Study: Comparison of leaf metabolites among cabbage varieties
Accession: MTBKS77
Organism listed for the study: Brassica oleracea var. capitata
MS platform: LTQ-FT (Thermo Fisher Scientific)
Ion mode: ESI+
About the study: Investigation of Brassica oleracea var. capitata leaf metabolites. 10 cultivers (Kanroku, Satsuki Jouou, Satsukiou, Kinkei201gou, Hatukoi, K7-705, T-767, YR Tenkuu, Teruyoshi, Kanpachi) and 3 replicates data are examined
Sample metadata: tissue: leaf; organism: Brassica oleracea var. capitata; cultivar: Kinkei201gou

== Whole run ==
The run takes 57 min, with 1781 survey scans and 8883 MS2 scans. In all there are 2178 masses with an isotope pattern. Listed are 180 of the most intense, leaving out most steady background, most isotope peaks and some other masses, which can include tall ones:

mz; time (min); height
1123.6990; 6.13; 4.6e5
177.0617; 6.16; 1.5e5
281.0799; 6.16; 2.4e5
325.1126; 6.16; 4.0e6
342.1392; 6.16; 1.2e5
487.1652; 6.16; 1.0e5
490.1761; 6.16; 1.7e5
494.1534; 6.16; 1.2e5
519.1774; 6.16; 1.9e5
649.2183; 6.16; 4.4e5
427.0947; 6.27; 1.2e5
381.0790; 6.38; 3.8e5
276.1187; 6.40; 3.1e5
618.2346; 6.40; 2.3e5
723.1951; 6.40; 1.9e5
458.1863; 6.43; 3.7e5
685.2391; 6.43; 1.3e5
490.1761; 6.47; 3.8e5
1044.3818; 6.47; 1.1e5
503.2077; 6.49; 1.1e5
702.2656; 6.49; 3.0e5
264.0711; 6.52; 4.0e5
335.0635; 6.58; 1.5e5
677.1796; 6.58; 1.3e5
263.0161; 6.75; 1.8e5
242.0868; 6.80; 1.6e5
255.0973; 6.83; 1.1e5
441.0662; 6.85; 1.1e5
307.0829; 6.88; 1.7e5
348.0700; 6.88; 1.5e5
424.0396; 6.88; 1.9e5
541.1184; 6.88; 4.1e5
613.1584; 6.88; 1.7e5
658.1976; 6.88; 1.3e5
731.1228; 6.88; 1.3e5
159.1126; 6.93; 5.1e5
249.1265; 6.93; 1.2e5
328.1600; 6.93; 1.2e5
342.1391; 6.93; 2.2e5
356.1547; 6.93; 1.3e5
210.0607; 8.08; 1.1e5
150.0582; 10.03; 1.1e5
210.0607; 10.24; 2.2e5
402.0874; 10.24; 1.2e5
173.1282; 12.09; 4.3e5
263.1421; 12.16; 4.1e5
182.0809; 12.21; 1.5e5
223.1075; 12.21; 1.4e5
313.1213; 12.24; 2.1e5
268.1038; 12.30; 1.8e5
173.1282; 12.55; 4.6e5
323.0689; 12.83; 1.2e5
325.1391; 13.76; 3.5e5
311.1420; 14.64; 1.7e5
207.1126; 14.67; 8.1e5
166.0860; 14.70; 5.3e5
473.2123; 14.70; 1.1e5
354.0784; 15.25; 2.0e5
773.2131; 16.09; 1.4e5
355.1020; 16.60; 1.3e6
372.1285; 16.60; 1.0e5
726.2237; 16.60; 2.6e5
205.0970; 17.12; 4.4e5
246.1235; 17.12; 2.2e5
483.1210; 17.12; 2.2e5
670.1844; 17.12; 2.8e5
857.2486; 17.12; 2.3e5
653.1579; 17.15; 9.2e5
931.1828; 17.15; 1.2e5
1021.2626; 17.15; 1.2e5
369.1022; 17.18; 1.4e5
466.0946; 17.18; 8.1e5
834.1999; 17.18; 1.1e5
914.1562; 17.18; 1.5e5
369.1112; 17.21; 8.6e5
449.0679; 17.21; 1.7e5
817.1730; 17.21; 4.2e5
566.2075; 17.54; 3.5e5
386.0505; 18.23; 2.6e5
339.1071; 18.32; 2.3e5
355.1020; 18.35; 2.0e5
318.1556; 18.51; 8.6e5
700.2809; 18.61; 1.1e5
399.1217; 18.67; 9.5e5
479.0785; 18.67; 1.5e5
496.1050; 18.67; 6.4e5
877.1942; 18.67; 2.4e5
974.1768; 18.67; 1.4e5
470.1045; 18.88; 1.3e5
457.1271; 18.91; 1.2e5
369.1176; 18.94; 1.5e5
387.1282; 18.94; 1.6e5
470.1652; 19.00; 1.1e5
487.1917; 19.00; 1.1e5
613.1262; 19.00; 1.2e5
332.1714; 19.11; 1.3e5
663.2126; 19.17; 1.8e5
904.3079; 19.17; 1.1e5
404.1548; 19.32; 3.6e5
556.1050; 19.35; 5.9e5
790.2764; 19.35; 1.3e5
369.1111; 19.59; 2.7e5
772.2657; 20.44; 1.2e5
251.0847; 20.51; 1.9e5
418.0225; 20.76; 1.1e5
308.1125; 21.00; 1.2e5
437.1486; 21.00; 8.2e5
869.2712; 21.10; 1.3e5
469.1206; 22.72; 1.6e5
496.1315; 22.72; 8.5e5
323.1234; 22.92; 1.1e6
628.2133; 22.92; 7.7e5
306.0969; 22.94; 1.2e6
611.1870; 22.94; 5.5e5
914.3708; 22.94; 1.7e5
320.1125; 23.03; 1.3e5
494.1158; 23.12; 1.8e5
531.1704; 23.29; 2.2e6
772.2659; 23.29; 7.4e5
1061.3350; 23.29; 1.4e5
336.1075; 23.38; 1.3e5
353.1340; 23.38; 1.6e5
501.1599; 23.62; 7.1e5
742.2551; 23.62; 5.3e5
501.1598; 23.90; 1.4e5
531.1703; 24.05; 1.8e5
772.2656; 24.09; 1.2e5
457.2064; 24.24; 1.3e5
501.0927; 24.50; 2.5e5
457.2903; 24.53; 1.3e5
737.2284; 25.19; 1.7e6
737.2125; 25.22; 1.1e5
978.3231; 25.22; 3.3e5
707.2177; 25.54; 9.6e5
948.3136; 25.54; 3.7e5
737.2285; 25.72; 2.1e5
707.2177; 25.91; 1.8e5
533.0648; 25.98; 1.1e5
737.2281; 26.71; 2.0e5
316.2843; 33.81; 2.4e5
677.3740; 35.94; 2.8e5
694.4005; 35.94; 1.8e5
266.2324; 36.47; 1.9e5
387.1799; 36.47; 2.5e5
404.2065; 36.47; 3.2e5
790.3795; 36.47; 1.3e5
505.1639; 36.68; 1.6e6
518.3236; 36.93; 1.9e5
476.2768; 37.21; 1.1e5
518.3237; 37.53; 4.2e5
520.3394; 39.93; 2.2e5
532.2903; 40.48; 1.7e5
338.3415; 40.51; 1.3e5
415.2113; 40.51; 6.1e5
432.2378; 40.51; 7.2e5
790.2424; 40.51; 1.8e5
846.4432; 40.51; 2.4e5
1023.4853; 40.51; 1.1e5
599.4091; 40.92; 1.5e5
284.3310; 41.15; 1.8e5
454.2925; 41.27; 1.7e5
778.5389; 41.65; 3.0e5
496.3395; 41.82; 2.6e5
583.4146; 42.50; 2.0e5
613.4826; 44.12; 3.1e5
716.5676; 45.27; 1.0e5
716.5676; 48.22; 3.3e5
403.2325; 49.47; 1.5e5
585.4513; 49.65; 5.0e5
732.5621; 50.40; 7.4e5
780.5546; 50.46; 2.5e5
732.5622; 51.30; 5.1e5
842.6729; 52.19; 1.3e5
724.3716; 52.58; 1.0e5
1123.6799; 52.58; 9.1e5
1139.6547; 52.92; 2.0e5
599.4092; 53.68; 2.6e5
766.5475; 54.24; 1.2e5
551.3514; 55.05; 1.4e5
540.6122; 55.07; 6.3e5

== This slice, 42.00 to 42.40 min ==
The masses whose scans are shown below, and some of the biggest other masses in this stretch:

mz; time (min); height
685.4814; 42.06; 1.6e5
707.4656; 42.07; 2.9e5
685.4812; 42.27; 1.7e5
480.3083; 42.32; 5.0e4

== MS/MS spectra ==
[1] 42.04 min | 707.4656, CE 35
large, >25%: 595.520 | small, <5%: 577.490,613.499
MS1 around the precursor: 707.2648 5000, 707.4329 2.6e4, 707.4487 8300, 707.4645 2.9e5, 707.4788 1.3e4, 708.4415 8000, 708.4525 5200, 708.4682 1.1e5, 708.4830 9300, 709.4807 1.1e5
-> Tentative composition C38H69NaO8P+. Another ion of the same compound would help confirm this. Some main peaks are unassigned, so the spectrum may be mixed.

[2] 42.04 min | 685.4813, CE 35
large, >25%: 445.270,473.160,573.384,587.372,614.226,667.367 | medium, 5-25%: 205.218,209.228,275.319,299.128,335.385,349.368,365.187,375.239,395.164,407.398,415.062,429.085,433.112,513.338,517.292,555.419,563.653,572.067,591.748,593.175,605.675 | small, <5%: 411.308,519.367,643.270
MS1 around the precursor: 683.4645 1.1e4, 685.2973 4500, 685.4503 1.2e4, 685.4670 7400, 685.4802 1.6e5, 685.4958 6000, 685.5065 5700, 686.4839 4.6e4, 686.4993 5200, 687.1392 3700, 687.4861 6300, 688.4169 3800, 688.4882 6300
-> Tentative composition C38H70O8P+. This scan alone may not settle the call. Some main peaks are unassigned, so the spectrum may be mixed.

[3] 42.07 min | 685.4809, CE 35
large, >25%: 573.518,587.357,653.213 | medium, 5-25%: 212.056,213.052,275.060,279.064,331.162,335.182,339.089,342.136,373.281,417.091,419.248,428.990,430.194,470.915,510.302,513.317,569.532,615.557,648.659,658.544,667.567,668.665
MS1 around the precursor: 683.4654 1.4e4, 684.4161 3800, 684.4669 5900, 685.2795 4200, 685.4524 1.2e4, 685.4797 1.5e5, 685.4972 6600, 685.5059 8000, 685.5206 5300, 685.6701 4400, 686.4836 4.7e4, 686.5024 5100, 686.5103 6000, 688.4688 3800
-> Tentative composition C38H70O8P+. This scan alone may not settle the call. Some main peaks are unassigned, so the spectrum may be mixed.

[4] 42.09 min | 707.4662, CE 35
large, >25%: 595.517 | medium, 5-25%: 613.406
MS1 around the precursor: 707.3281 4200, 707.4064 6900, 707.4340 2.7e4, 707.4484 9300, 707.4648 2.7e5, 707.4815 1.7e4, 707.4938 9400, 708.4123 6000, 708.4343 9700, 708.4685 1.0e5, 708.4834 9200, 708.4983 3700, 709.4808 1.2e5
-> Tentative composition C38H69NaO8P+. Another ion of the same compound would help confirm this. Some main peaks are unassigned, so the spectrum may be mixed.

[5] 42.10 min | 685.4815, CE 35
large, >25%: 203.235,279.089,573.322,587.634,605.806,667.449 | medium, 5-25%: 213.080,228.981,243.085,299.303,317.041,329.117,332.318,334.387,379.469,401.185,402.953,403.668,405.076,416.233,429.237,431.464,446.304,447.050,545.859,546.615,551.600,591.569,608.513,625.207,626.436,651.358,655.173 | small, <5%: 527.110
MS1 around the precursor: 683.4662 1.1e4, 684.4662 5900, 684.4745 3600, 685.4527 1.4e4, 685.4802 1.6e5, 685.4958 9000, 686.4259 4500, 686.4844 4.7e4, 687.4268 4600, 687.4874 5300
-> Tentative composition C38H70O8P+. This scan alone may not settle the call. Some main peaks are unassigned, so the spectrum may be mixed.

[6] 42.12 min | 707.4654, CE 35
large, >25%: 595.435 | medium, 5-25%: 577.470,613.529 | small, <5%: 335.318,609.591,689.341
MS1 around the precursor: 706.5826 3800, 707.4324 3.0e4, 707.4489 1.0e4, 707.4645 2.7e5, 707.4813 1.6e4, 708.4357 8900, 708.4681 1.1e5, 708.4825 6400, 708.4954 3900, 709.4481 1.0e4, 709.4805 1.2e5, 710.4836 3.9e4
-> A weak lead: PA 35:3, C38H69O8P, [M+Na]+. Another ion of the same compound would help confirm this. Confidence 0.62.

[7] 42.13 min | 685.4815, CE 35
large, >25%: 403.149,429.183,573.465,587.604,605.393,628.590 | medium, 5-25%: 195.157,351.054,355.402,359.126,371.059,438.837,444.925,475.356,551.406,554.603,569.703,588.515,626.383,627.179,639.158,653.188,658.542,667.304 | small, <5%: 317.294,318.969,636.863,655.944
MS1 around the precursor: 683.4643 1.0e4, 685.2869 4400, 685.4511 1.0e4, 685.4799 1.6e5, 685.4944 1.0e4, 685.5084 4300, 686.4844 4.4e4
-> Tentative composition C38H70O8P+. This scan alone may not settle the call.

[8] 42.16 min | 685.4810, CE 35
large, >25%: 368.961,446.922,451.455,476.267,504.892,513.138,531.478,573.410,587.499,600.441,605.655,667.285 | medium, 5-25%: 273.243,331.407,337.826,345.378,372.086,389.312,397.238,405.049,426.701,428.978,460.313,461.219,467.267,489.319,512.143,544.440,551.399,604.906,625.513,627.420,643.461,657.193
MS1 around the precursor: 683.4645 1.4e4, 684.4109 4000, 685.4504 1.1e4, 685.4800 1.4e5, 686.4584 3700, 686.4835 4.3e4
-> Tentative composition C38H70O8P+. This scan alone may not settle the call. Some main peaks are unassigned, so the spectrum may be mixed.

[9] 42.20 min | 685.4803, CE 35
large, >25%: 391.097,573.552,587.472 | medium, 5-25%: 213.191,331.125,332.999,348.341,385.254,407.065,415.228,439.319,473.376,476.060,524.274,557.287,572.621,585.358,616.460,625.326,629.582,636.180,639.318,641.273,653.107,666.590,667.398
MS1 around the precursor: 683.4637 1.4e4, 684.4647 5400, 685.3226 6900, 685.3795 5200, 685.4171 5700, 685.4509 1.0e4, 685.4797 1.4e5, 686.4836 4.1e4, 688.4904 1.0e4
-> Tentative composition C38H70O8P+. This scan alone may not settle the call. Some main peaks are unassigned, so the spectrum may be mixed.

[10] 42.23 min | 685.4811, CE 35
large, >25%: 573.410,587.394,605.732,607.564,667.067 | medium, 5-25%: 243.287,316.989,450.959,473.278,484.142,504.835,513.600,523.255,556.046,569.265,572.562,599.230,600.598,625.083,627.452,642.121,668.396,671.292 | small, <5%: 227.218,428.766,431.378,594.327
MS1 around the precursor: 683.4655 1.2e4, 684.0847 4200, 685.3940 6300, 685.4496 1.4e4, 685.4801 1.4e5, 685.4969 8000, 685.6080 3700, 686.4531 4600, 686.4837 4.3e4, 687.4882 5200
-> Tentative composition C38H70O8P+. This scan alone may not settle the call. Some main peaks are unassigned, so the spectrum may be mixed.

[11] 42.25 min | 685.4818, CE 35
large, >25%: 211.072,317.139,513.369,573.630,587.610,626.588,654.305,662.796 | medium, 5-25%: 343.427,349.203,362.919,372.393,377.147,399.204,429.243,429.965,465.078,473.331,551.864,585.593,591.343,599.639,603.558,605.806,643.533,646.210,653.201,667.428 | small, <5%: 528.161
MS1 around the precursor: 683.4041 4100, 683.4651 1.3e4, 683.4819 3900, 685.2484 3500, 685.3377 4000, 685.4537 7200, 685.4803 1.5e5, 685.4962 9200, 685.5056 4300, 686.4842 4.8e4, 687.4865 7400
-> Tentative composition C38H70O8P+. This scan alone may not settle the call. Some main peaks are unassigned, so the spectrum may be mixed.

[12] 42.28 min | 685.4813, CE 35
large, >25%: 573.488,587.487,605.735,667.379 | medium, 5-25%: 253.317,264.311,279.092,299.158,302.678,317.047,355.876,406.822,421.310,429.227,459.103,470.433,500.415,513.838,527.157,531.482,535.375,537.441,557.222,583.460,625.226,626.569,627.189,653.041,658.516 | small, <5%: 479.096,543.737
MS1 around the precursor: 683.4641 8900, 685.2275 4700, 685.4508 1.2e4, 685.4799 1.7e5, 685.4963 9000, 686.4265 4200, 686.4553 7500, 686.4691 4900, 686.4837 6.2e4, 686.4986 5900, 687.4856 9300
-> Tentative composition C38H70O8P+. This scan alone may not settle the call.

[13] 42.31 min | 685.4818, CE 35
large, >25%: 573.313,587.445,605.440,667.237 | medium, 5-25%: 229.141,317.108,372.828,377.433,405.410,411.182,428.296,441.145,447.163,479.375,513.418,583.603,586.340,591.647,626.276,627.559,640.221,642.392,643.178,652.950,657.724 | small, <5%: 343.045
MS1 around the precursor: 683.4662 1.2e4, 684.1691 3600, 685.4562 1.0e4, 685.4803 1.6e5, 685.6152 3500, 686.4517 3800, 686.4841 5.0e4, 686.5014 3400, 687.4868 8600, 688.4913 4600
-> Tentative composition C38H70O8P+. This scan alone may not settle the call. Some main peaks are unassigned, so the spectrum may be mixed.

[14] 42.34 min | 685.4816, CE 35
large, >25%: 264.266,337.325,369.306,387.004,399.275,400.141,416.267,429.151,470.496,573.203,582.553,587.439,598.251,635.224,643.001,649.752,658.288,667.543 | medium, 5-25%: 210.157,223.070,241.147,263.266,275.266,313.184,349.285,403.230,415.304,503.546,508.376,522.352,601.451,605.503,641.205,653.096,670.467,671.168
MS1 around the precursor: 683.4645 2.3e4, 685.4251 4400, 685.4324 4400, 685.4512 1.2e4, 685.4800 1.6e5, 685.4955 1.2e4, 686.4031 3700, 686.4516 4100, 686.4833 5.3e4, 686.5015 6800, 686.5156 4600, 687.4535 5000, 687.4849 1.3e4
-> Tentative composition C38H70O8P+. This scan alone may not settle the call. Some main peaks are unassigned, so the spectrum may be mixed.

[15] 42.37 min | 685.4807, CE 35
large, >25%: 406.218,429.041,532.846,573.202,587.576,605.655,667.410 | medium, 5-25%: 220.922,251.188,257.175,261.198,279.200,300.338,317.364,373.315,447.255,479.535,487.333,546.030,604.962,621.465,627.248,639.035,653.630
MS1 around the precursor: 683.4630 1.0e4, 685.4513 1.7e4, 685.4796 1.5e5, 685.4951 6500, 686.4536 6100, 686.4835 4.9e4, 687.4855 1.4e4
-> Tentative composition C38H70O8P+. This scan alone may not settle the call. Some main peaks are unassigned, so the spectrum may be mixed.

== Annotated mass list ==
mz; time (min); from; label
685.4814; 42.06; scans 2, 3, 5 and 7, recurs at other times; tentatively C38H70O8P+ (the spectrum may be mixed) (perhaps background, or a peak's tail)
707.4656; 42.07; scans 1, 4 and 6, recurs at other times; tentatively PA 35:3, C38H69O8P [M+Na]+ (perhaps background, or a peak's tail)
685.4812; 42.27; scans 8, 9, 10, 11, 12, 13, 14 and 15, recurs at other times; tentatively C38H70O8P+ (the spectrum may be mixed) (perhaps background, or a peak's tail)
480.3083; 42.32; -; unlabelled